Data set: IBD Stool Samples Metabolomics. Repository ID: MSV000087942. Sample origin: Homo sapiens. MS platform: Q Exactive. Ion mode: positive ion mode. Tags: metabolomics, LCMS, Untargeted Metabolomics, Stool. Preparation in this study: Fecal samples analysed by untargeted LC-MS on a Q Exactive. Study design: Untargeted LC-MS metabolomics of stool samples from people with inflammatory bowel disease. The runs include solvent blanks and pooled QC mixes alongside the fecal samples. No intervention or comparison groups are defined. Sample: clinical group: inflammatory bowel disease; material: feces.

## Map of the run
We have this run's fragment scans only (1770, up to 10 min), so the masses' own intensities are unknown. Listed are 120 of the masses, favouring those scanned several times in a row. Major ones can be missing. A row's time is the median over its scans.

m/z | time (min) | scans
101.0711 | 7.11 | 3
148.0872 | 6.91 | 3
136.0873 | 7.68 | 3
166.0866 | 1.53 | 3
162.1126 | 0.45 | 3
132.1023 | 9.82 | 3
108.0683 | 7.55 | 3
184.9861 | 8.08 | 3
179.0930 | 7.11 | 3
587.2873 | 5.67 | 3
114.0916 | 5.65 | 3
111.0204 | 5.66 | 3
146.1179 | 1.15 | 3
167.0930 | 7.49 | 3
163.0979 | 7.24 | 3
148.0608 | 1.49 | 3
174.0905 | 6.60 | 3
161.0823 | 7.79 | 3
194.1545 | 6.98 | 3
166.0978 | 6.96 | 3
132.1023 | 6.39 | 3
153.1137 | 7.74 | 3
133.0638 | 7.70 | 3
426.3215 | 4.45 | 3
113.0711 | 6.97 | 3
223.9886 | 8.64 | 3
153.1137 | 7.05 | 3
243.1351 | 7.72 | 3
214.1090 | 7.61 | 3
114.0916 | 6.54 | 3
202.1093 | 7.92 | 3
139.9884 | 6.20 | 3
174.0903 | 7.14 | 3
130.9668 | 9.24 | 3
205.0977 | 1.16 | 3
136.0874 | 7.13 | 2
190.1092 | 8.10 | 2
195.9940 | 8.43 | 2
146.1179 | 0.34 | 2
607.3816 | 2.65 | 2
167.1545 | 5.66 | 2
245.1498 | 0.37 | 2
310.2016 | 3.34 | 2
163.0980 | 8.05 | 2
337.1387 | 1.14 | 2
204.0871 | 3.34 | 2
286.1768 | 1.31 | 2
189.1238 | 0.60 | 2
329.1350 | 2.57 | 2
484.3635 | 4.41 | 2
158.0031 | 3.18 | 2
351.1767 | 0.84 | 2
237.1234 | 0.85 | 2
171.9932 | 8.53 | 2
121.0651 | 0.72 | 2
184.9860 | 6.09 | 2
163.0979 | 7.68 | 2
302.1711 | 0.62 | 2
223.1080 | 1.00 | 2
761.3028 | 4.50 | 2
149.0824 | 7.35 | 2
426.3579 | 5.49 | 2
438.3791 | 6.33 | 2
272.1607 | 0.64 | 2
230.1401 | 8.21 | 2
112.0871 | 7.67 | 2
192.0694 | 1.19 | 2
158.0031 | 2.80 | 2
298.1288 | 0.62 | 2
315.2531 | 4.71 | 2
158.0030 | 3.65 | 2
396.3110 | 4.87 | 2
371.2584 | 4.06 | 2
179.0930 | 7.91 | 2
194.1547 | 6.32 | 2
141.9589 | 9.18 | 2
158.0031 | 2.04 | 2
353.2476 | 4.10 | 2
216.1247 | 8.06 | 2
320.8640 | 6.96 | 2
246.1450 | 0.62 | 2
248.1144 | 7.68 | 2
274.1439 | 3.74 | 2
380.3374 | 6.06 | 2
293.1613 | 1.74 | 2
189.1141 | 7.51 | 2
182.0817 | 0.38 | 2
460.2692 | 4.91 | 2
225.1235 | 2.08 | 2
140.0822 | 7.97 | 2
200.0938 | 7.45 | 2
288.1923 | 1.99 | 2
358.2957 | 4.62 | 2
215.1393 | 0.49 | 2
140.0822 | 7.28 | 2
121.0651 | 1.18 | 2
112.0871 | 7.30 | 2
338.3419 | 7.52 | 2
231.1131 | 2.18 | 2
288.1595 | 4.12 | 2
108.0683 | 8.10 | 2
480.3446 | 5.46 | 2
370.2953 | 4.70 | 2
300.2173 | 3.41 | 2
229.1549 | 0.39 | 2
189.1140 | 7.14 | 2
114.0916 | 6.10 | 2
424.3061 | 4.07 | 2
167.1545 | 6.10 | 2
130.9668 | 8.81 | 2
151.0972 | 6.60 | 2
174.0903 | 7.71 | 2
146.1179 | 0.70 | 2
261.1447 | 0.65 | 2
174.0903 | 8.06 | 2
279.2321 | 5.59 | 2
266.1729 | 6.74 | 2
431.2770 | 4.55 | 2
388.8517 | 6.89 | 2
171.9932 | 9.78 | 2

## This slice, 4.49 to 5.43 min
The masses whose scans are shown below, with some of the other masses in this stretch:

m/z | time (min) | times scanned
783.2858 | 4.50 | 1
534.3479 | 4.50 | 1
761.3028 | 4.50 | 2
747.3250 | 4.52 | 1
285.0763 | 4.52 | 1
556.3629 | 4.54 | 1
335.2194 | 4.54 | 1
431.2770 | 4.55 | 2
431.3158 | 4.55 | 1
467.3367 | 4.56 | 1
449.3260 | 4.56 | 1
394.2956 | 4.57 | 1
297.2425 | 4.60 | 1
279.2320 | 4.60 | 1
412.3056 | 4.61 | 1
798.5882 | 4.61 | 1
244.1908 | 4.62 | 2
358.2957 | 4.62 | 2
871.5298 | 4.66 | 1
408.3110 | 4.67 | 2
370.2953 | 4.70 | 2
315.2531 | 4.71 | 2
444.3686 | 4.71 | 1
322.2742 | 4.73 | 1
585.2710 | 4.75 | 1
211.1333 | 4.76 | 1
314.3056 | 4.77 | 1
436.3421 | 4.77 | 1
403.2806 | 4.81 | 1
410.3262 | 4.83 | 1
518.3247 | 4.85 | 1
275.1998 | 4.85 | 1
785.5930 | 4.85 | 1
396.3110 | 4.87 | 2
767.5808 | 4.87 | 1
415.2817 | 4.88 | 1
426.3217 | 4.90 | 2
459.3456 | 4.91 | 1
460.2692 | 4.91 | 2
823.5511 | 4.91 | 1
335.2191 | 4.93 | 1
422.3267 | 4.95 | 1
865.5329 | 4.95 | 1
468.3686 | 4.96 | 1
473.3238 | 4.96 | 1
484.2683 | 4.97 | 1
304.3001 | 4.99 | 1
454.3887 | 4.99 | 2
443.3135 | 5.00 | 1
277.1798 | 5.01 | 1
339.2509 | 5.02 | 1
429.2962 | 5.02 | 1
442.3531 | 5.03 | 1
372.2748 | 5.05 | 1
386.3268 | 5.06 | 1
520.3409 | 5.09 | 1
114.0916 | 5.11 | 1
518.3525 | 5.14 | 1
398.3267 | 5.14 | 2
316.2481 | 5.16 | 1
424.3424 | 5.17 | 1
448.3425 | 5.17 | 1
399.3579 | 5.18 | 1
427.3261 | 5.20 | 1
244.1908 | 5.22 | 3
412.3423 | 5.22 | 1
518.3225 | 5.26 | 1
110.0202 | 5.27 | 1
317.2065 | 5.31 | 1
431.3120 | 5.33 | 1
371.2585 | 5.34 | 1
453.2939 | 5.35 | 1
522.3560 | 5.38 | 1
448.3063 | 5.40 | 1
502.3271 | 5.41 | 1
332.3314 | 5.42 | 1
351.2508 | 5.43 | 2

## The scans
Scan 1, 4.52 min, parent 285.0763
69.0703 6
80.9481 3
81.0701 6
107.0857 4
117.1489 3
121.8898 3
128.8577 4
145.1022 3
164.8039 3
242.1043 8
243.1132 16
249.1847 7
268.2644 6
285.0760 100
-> Ion formula C16H13O5+; adduct and structure open. This scan alone may not settle the call.

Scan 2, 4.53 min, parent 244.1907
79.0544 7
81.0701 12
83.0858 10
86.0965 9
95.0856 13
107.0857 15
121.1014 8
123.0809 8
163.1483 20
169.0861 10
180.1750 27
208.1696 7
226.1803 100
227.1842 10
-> Likely formula C13H25NO3 ([M+H]+, ion C13H26NO3+). Likely class: Fatty Acyls.
Candidates for C13H25NO3 [M+H]+, with the chance of each:
  13-amino-13-oxotridecanoic acid, NC(=O)CCCCCCCCCCCC(=O)O (in silico), p=21%
  other, p=79%
Annotated peaks:
  79.0544 C6H7+
  81.0701 C6H9+
  83.0858 C6H11+
  86.0965 C5H12N+
  95.0856 C7H11+
  107.0857 C8H11+
  121.1014 C9H13+
  123.0809 C8H11O+
  163.1483 C12H19+
  180.1750 C12H22N+ (CH2O2 + H2O lost)
  208.1696 C13H22NO+ (2 H2O lost)
  226.1803 C13H24NO2+ (H2O lost)

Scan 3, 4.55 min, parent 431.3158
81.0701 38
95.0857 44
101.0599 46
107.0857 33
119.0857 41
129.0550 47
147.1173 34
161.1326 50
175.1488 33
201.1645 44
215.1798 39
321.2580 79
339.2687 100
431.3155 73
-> Ion formula C27H43O4+; adduct and structure open. Likely class: Steroids and steroid derivatives. May be an in-source fragment.
Annotated peaks:
  81.0701 C6H9+
  95.0857 C7H11+
  101.0599 C5H9O2+
  107.0857 C8H11+
  119.0857 C9H11+
  129.0550 C6H9O3+
  147.1173 C11H15+
  161.1326 C12H17+
  175.1488 C13H19+
  201.1645 C15H21+
  215.1798 C16H23+
  321.2580 C24H33+
  339.2687 C24H35O+ (C3H8O3 lost)
  431.3155 precursor

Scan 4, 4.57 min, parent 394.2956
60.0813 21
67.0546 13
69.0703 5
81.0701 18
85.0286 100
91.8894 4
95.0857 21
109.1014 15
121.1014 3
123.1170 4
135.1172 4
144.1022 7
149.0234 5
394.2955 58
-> Fragments are those of a acylcarnitine. Mass fits CAR 16:3, C23H39NO4, as [M+H]+.
Annotated peaks:
  60.0813 C3H10N+
  67.0546 C5H7+
  69.0703 C5H9+
  81.0701 C6H9+
  85.0286 C4H5O2+
  95.0857 C7H11+
  109.1014 C8H13+
  123.1170 C9H15+
  144.1022 C7H14NO2+
  149.0234 C8H5O3+
  394.2955 precursor

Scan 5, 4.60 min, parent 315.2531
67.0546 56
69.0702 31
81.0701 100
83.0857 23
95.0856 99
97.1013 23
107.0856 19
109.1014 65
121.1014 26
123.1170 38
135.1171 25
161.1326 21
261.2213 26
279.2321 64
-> Likely formula C18H34O4 ([M+H]+, ion C18H35O4+).
Candidates for C18H34O4 [M+H]+, with the chance of each:
  18-hydroxy-(9,10)-epoxy-octadecanoate, O=C(O)CCCCCCCC1OC1CCCCCCCCO, p=10%
  other, p=90%
Annotated peaks:
  67.0546 C5H7+
  69.0702 C5H9+
  81.0701 C6H9+
  83.0857 C6H11+
  95.0856 C7H11+
  97.1013 C7H13+
  107.0856 C8H11+
  109.1014 C8H13+
  121.1014 C9H13+
  123.1170 C9H15+
  135.1171 C10H15+
  161.1326 C12H17+
  261.2213 C18H29O+ (3 H2O lost)
  279.2321 C18H31O2+ (2 H2O lost)

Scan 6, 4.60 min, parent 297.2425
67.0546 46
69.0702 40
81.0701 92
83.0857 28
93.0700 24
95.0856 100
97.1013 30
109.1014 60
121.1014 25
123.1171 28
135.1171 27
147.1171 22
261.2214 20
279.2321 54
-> Ion formula C18H33O3+; adduct and structure open. Another ion of the same compound would help confirm this.
Annotated peaks:
  67.0546 C5H7+
  69.0702 C5H9+
  81.0701 C6H9+
  83.0857 C6H11+
  93.0700 C7H9+
  95.0856 C7H11+
  97.1013 C7H13+
  109.1014 C8H13+
  121.1014 C9H13+
  123.1171 C9H15+
  135.1171 C10H15+
  147.1171 C11H15+
  261.2214 C18H29O+ (2 H2O lost)
  279.2321 C18H31O2+ (H2O lost)

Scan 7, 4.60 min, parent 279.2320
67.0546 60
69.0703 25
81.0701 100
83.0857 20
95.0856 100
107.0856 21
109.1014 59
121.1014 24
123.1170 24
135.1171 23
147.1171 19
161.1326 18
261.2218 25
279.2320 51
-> Ion formula C18H31O2+; adduct and structure open. Likely class: Fatty Acyls.
Annotated peaks:
  67.0546 C5H7+
  69.0703 C5H9+
  81.0701 C6H9+
  83.0857 C6H11+
  95.0856 C7H11+
  107.0856 C8H11+
  109.1014 C8H13+
  121.1014 C9H13+
  123.1170 C9H15+
  135.1171 C10H15+
  147.1171 C11H15+
  161.1326 C12H17+
  261.2218 C18H29O+ (H2O lost)
  279.2320 precursor

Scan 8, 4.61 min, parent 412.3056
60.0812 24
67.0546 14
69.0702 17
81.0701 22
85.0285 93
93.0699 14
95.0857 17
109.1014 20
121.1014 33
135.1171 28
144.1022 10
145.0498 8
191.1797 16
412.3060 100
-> Lipid: CAR 16:2;O (C23H41NO5, [M+H]+).
Annotated peaks:
  60.0812 C3H10N+
  67.0546 C5H7+
  69.0702 C5H9+
  81.0701 C6H9+
  85.0285 C4H5O2+
  93.0699 C7H9+
  95.0857 C7H11+
  109.1014 C8H13+
  121.1014 C9H13+
  135.1171 C10H15+
  144.1022 C7H14NO2+
  145.0498 C6H9O4+
  191.1797 C14H23+
  412.3060 precursor

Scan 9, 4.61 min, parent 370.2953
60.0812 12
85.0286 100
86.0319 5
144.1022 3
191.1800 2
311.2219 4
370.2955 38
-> Lipid: CAR 14:1 (C21H39NO4, [M+H]+).
Annotated peaks:
  60.0812 C3H10N+
  85.0286 C4H5O2+
  311.2219 C18H31O4+ (C3H9N lost)
  370.2955 precursor

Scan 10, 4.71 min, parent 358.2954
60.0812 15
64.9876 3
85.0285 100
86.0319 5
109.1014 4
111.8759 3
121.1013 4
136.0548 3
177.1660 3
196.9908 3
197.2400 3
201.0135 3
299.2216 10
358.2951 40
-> acylcarnitine; CAR 13:0; C20H39NO4; [M+H]+.
Annotated peaks:
  60.0812 C3H10N+
  85.0285 C4H5O2+
  109.1014 C8H13+
  299.2216 C17H31O4+ (C3H9N lost)
  358.2951 precursor

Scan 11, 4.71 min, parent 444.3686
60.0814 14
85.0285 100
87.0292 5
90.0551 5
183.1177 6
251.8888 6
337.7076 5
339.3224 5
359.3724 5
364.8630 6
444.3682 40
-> [M+H]+ of CAR 18:0;O, C25H49NO5 (rule-based lipid annotation).
Annotated peaks:
  60.0814 C3H10N+
  85.0285 C4H5O2+
  90.0551 C3H8NO2+
  183.1177 C14H15+
  444.3682 precursor

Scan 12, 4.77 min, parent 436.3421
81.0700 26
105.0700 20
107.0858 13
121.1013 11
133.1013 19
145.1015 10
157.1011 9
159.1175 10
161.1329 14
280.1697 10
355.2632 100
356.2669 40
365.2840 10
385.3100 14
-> Ion formula C26H46NO4+; adduct and structure open. Likely class: Steroids and steroid derivatives.
Candidates, with the chance of each:
  Maxacalcitol, C=C1C(=CC=C2CCCC3(C)C2CCC3C(C)OCCC(C)(C)O)CC(O)CC1O as [M+NH4]+, p=38%
  N-(3,12-Dihydroxycholan-24-yl)glycine, CC(CCCNCC(=O)O)C1CCC2C3CCC4CC(O)CCC4(C)C3CC(O)C12C as [M+H]+, p=5%
  other, p=57%
Annotated peaks:
  81.0700 C6H9+
  105.0700 C8H9+
  107.0858 C8H11+
  121.1013 C9H13+
  133.1013 C10H13+
  145.1015 C11H13+
  157.1011 C12H13+
  159.1175 C12H15+
  161.1329 C12H17+
  355.2632 C24H35O2+
  365.2840 C26H37O+

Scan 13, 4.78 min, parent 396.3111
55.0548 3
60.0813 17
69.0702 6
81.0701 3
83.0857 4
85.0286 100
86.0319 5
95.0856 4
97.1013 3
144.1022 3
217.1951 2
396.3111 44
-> [M+H]+ of CAR 16:2, C23H41NO4 (rule-based lipid annotation). Double-bond position and branching are not determined.
Annotated peaks:
  60.0813 C3H10N+
  69.0702 C5H9+
  85.0286 C4H5O2+
  396.3111 precursor

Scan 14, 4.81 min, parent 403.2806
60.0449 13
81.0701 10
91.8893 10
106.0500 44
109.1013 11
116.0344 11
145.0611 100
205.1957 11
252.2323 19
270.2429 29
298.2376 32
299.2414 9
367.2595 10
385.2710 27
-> Likely formula C20H38N2O6 ([M+H]+, ion C20H39N2O6+). Likely class: Carboxylic acids and derivatives.
Candidates for C20H38N2O6 [M+H]+, with the chance of each:
  CC(C)CCCCCCCCCC(O)CC(=O)NCC(=O)NC(CO)C(=O)O (in silico), p=12%
  CCCCCCCCCCCCC(O)CC(=O)NCC(=O)NC(CO)C(=O)O (in silico), p=6%
  other, p=82%
Annotated peaks:
  60.0449 C2H6NO+
  81.0701 C6H9+
  106.0500 C3H8NO3+
  109.1013 C8H13+
  116.0344 C4H6NO3+
  145.0611 C5H9N2O3+
  205.1957 C15H25+
  252.2323 C16H30NO+
  270.2429 C16H32NO2+
  298.2376 C17H32NO3+
  367.2595 C20H35N2O4+ (2 H2O lost)
  385.2710 C20H37N2O5+ (H2O lost)

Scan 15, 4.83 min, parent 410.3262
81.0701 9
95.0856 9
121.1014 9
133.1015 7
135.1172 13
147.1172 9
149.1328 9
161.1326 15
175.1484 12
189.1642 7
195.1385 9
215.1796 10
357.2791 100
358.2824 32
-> Likely Deoxycholic acid, CC(CCC(=O)O)C1CCC2C3CCC4CC(O)CCC4(C)C3CC(O)C12C or a close isomer (C24H40O4, [M+NH4]+). Likely class: Steroids and steroid derivatives.
Candidates for C24H40O4 [M+NH4]+, with the chance of each:
  Deoxycholic acid, CC(CCC(=O)O)C1CCC2C3CCC4CC(O)CCC4(C)C3CC(O)C12C, p=41%
  Hyodeoxycholic acid, CC(CCC(=O)O)C1CCC2C3CC(O)C4CC(O)CCC4(C)C3CCC12C, p=8%
  ChenoDeoxyCholic acid, CC(CCC(=O)O)C1CCC2C3C(O)CC4CC(O)CCC4(C)C3CCC12C, p=8%
  CC(CCC(=O)O)C1CCC2C3CCC4CC(O)CCC4(C)C3C(O)CC12C, p=4%
  11beta,12beta-Dihydroxy-5beta-cholan-24-oic Acid, CC(CCC(=O)O)C1CCC2C3CCC4CCCCC4(C)C3C(O)C(O)C12C, p=4%
  other, p=35%
Annotated peaks:
  81.0701 C6H9+
  95.0856 C7H11+
  121.1014 C9H13+
  133.1015 C10H13+
  135.1172 C10H15+
  147.1172 C11H15+
  149.1328 C11H17+
  161.1326 C12H17+
  175.1484 C13H19+
  189.1642 C14H21+
  195.1385 C12H19O2+
  215.1796 C16H23+
  357.2791 C24H37O2+ (2 H2O + NH3 lost)

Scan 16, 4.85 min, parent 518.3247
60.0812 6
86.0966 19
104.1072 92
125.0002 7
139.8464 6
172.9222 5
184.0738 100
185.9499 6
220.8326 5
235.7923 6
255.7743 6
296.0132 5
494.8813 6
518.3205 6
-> Fragments are those of a lysophosphatidylcholine. Mass fits LPC 18:3, C26H48NO7P, as [M+H]+.
Annotated peaks:
  60.0812 C3H10N+
  86.0966 C5H12N+
  104.1072 C5H14NO+
  125.0002 C2H6O4P+
  184.0738 C5H15NO4P+
  518.3205 precursor

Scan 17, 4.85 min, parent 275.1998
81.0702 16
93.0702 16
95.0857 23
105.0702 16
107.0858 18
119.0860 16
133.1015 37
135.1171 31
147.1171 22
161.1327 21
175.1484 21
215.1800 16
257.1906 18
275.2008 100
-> Ion formula C18H27O2+; adduct and structure open.
Annotated peaks:
  81.0702 C6H9+
  93.0702 C7H9+
  95.0857 C7H11+
  105.0702 C8H9+
  107.0858 C8H11+
  119.0860 C9H11+
  133.1015 C10H13+
  135.1171 C10H15+
  147.1171 C11H15+
  161.1327 C12H17+
  175.1484 C13H19+
  215.1800 C16H23+ (C2H4O2 lost)
  257.1906 C18H25O+ (H2O lost)
  275.2008 precursor

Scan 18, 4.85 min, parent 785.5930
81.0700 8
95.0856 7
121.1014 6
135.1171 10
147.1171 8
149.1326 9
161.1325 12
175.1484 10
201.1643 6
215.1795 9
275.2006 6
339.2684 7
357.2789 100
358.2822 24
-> Comes out with scan 15, and together they fit one molecule, C24H40O4, as [M+NH4]+ there and [2M+H]+ here. So this ion is probably C48H81O8+.
Annotated peaks:
  81.0700 C6H9+
  95.0856 C7H11+
  121.1014 C9H13+
  135.1171 C10H15+
  147.1171 C11H15+
  149.1326 C11H17+
  161.1325 C12H17+
  175.1484 C13H19+
  201.1643 C15H21+
  215.1795 C16H23+
  275.2006 C18H27O2+
  339.2684 C24H35O+
  357.2789 C24H37O2+

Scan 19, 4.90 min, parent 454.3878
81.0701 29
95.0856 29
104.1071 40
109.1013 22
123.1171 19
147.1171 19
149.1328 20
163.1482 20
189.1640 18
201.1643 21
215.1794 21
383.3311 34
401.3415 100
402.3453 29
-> Ion formula C27H52NO4+; adduct and structure open. Likely class: Steroids and steroid derivatives.
Annotated peaks:
  81.0701 C6H9+
  95.0856 C7H11+
  109.1013 C8H13+
  123.1171 C9H15+
  147.1171 C11H15+
  149.1328 C11H17+
  163.1482 C12H19+
  189.1640 C14H21+
  201.1643 C15H21+
  215.1794 C16H23+
  383.3311 C27H43O+
  401.3415 C27H45O2+ (2 H2O + NH3 lost)

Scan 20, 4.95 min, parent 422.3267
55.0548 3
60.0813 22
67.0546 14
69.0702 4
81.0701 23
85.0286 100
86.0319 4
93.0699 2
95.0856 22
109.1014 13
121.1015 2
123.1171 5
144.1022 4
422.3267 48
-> [M+H]+ of CAR 18:3, C25H43NO4 (rule-based lipid annotation).
Annotated peaks:
  60.0813 C3H10N+
  67.0546 C5H7+
  69.0702 C5H9+
  81.0701 C6H9+
  85.0286 C4H5O2+
  95.0856 C7H11+
  109.1014 C8H13+
  123.1171 C9H15+
  144.1022 C7H14NO2+
  422.3267 precursor

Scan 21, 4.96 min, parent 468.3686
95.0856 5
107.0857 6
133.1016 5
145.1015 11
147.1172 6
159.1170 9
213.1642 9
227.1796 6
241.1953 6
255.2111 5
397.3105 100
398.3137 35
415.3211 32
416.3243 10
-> Putatively trihydroxycholestanoic acid (C27H46O5, [M+NH4]+): CC(CCCC(C)C1CCC2C3C(O)CC4CC(O)CCC4(C)C3CC(O)C12C)C(=O)O. Belongs to Lipids and lipid-like molecules > Steroids and steroid derivatives.
Annotated peaks:
  95.0856 C7H11+
  107.0857 C8H11+
  133.1016 C10H13+
  145.1015 C11H13+
  147.1172 C11H15+
  159.1170 C12H15+
  213.1642 C16H21+
  227.1796 C17H23+
  241.1953 C18H25+
  255.2111 C19H27+
  397.3105 C27H41O2+
  415.3211 C27H43O3+ (2 H2O + NH3 lost)

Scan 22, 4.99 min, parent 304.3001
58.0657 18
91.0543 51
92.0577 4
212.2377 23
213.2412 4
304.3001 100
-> Ion formula C21H38N+; adduct and structure open. Likely class: Benzene and substituted derivatives.
Annotated peaks:
  58.0657 C3H8N+
  91.0543 C7H7+
  212.2377 C14H30N+ (C7H8 lost)
  304.3001 precursor

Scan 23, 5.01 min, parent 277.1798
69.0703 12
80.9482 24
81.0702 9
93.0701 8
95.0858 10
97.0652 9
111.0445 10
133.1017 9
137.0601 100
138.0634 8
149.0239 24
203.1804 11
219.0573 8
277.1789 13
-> Ion formula C17H25O3+; adduct and structure open.
Candidates for C17H24O3 [M+H]+, with the chance of each:
  shogaol, CCCCCC=CC(=O)CCc1ccc(O)c(OC)c1, p=11%
  other, p=89%
Annotated peaks:
  69.0703 C5H9+
  81.0702 C6H9+
  93.0701 C7H9+
  95.0858 C7H11+
  97.0652 C6H9O+
  111.0445 C6H7O2+
  133.1017 C10H13+
  137.0601 C8H9O2+
  149.0239 C8H5O3+
  203.1804 C15H23+ (C2H2O3 lost)
  277.1789 precursor

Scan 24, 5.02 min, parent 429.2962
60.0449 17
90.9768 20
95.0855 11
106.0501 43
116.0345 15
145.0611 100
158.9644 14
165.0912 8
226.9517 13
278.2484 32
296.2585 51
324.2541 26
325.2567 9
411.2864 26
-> Likely formula C22H40N2O6 ([M+H]+, ion C22H41N2O6+). Likely class: Carboxylic acids and derivatives.
Annotated peaks:
  60.0449 C2H6NO+
  95.0855 C7H11+
  106.0501 C3H8NO3+
  116.0345 C4H6NO3+
  145.0611 C5H9N2O3+
  165.0912 C10H13O2+
  278.2484 C18H32NO+
  296.2585 C18H34NO2+
  324.2541 C19H34NO3+
  411.2864 C22H39N2O5+ (H2O lost)

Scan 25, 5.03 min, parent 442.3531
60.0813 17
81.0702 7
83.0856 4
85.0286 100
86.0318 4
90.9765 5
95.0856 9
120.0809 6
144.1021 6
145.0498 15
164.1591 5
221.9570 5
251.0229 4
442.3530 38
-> Fragments are those of a acylcarnitine. Mass fits CAR 18:1;O, C25H47NO5, as [M+H]+.
Annotated peaks:
  60.0813 C3H10N+
  81.0702 C6H9+
  83.0856 C6H11+
  85.0286 C4H5O2+
  95.0856 C7H11+
  120.0809 C8H10N+
  144.1021 C7H14NO2+
  145.0498 C6H9O4+
  442.3530 precursor

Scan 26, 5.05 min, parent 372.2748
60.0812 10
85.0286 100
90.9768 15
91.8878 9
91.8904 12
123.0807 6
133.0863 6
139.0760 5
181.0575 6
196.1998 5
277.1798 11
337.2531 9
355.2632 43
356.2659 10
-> Level 3: CAR 13:1;O | C20H37NO5 | [M+H]+.
Annotated peaks:
  60.0812 C3H10N+
  85.0286 C4H5O2+
  123.0807 C8H11O+
  139.0760 C8H11O2+
  277.1798 C17H25O3+

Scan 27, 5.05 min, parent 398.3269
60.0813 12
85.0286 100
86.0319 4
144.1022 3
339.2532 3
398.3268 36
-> Ion formula C23H44NO4+; adduct and structure open. Likely class: Fatty Acyls.
Annotated peaks:
  60.0813 C3H10N+
  85.0286 C4H5O2+
  398.3268 precursor

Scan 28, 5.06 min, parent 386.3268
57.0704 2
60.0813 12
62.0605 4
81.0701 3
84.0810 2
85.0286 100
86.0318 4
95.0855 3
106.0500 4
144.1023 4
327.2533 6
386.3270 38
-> Level 3: CAR 15:0 | C22H43NO4 | [M+H]+.
Annotated peaks:
  60.0813 C3H10N+
  85.0286 C4H5O2+
  106.0500 C3H8NO3+
  327.2533 C19H35O4+ (C3H9N lost)
  386.3270 precursor

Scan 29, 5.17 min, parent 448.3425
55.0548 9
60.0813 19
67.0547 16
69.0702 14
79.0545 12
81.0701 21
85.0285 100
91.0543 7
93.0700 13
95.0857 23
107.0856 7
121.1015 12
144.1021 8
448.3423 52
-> [M+H]+ of CAR 20:4, C27H45NO4; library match, given at the level the spectrum supports. Double-bond position and branching are not determined. Belongs to acylcarnitine.
Annotated peaks:
  55.0548 C4H7+
  60.0813 C3H10N+
  67.0547 C5H7+
  69.0702 C5H9+
  79.0545 C6H7+
  81.0701 C6H9+
  85.0285 C4H5O2+
  91.0543 C7H7+
  93.0700 C7H9+
  95.0857 C7H11+
  107.0856 C8H11+
  121.1015 C9H13+
  144.1021 C7H14NO2+
  448.3423 precursor

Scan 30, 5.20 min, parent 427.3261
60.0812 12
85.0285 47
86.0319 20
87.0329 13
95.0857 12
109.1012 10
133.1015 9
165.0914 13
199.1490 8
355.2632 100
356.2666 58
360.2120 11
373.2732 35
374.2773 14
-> Low-mass fragments fit 133.1015 C10H13+, 109.1012 C8H13+, 95.0857 C7H11+, 85.0285 C4H5O2+, 60.0812 C3H10N+.

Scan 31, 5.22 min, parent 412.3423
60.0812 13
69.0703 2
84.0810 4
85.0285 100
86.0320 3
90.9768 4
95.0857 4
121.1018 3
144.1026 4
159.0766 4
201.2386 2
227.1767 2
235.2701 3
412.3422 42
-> Ion formula C24H46NO4+; adduct and structure open. Likely class: Fatty Acyls.
Annotated peaks:
  60.0812 C3H10N+
  84.0810 C5H10N+
  85.0285 C4H5O2+
  412.3422 precursor

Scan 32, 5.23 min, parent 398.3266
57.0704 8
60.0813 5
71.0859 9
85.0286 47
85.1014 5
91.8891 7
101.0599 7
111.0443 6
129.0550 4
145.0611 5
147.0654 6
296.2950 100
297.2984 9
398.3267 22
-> CAR 16:1, C23H43NO4, [M+H]+; acylcarnitine by its class-specific fragments.
Annotated peaks:
  57.0704 C4H9+
  60.0813 C3H10N+
  71.0859 C5H11+
  85.0286 C4H5O2+
  85.1014 C6H13+
  101.0599 C5H9O2+
  111.0443 C6H7O2+
  129.0550 C6H9O3+
  147.0654 C6H11O4+
  296.2950 C19H38NO+
  398.3267 precursor

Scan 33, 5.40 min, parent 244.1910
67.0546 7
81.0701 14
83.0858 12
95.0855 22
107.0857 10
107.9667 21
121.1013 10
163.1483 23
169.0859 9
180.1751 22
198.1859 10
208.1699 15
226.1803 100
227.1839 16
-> Likely formula C13H25NO3 ([M+H]+, ion C13H26NO3+). Likely class: Fatty Acyls.
Candidates for C13H25NO3 [M+H]+, with the chance of each:
  13-amino-13-oxotridecanoic acid, NC(=O)CCCCCCCCCCCC(=O)O (in silico), p=21%
  other, p=79%
Annotated peaks:
  67.0546 C5H7+
  81.0701 C6H9+
  83.0858 C6H11+
  95.0855 C7H11+
  107.0857 C8H11+
  121.1013 C9H13+
  163.1483 C12H19+
  180.1751 C12H22N+ (CH2O2 + H2O lost)
  198.1859 C12H24NO+ (CH2O2 lost)
  208.1699 C13H22NO+ (2 H2O lost)
  226.1803 C13H24NO2+ (H2O lost)

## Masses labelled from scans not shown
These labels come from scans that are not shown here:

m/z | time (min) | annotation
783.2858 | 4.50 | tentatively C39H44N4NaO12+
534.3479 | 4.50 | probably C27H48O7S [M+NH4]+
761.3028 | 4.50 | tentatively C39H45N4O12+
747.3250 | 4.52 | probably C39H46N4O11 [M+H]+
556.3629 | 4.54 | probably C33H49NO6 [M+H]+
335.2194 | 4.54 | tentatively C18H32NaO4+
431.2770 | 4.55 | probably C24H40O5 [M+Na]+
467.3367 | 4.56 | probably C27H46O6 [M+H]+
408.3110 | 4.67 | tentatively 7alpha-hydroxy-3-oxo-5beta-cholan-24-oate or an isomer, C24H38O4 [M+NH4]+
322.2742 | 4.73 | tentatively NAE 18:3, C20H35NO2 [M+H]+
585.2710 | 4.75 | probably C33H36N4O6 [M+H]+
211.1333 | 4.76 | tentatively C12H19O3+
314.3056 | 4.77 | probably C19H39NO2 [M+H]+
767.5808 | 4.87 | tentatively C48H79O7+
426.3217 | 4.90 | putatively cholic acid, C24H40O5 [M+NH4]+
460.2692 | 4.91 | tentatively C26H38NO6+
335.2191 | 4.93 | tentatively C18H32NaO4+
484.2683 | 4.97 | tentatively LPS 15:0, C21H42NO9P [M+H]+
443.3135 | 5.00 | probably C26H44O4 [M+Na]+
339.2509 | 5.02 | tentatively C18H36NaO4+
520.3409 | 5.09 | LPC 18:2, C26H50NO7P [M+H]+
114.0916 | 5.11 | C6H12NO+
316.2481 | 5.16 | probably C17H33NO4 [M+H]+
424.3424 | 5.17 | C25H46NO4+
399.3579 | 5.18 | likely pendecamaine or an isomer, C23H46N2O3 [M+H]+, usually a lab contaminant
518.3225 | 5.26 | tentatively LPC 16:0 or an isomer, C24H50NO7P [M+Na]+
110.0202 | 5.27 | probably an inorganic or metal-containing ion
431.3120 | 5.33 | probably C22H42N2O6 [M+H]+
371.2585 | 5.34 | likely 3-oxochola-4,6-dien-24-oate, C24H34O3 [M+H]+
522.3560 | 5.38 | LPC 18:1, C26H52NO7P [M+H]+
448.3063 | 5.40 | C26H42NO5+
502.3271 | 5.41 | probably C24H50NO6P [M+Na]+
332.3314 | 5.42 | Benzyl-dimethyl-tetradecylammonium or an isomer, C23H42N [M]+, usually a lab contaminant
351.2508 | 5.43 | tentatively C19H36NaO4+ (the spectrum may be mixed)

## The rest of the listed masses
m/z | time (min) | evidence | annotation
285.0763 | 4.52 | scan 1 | probably C16H13O5+
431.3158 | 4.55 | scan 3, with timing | probably [M+H-2H2O]+ of the molecule that gives 467.3367 (C27H46O6)
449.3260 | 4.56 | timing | probably [M+H-H2O]+ of the molecule that gives 467.3367 (C27H46O6)
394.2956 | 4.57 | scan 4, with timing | CAR 16:3, C23H39NO4 [M+H]+, though it may just be [M+H-H2O]+ of the molecule that gives 412.3056 (CAR 16:2;O)
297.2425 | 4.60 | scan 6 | probably C18H33O3+
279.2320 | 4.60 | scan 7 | C18H31O2+
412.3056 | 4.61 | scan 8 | CAR 16:2;O, C23H41NO5 [M+H]+
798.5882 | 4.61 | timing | probably [2M+NH4]+ of the molecule that gives 408.3110 (tentatively 7alpha-hydroxy-3-oxo-5beta-cholan-24-oate or an isomer)
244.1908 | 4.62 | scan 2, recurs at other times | probably C13H25NO3 [M+H]+ (perhaps background, or a peak's tail)
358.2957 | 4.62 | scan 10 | CAR 13:0, C20H39NO4 [M+H]+
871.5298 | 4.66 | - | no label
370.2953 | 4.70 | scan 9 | CAR 14:1, C21H39NO4 [M+H]+
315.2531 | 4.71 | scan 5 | probably C18H34O4 [M+H]+
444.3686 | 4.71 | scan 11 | CAR 18:0;O, C25H49NO5 [M+H]+
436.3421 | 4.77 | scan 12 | C26H46NO4+
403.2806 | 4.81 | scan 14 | probably C20H38N2O6 [M+H]+
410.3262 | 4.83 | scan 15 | likely Deoxycholic acid or an isomer, C24H40O4 [M+NH4]+
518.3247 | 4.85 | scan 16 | LPC 18:3, C26H48NO7P [M+H]+
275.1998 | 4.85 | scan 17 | C18H27O2+
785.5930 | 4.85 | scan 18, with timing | probably [2M+H]+ of the molecule that gives 410.3262 (likely Deoxycholic acid or an isomer)
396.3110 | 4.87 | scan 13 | CAR 16:2, C23H41NO4 [M+H]+
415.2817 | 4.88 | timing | probably [M+Na]+ of the molecule that gives 410.3262 (likely Deoxycholic acid or an isomer)
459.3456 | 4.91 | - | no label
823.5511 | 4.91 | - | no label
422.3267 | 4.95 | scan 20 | CAR 18:3, C25H43NO4 [M+H]+
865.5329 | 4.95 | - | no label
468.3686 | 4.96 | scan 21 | putatively trihydroxycholestanoic acid, C27H46O5 [M+NH4]+
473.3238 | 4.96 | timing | probably [M+Na]+ of the molecule that gives 468.3686 (putatively trihydroxycholestanoic acid)
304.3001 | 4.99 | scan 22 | C21H38N+
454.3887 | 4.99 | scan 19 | C27H52NO4+
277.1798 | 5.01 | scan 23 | C17H25O3+
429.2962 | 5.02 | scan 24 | probably C22H40N2O6 [M+H]+
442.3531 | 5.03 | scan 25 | CAR 18:1;O, C25H47NO5 [M+H]+
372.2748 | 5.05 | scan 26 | CAR 13:1;O, C20H37NO5 [M+H]+
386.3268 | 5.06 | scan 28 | CAR 15:0, C22H43NO4 [M+H]+
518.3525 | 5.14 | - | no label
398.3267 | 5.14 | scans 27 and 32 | CAR 16:1, C23H43NO4 [M+H]+
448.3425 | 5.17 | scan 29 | putatively CAR 20:4, C27H45NO4 [M+H]+
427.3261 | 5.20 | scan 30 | no label
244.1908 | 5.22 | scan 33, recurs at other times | probably C13H25NO3 [M+H]+ (perhaps background, or a peak's tail)
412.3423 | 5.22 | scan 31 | C24H46NO4+
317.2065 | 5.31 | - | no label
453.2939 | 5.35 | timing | probably [M+Na]+ of the molecule that gives 431.3120 (C22H42N2O6)

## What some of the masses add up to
- At 4.56 min, 3 masses probably come from one molecule, C27H46O6: 467.3367 [M+H]+, 449.3260 [M+H-H2O]+ and 431.3158 [M+H-2H2O]+.
- At 4.67 min, 2 masses probably come from one molecule, tentatively 7alpha-hydroxy-3-oxo-5beta-cholan-24-oate or an isomer (C24H38O4): 408.3110 [M+NH4]+ and 798.5882 [2M+NH4]+.
- At 4.83 min, 3 masses probably come from one molecule, likely Deoxycholic acid or an isomer (C24H40O4): 410.3262 [M+NH4]+, 415.2817 [M+Na]+ and 785.5930 [2M+H]+.
- At 4.96 min, 2 masses probably come from one molecule, putatively trihydroxycholestanoic acid (C27H46O5): 468.3686 [M+NH4]+ and 473.3238 [M+Na]+.
- At 5.33 min, 2 masses probably come from one molecule, C22H42N2O6: 431.3120 [M+H]+ and 453.2939 [M+Na]+.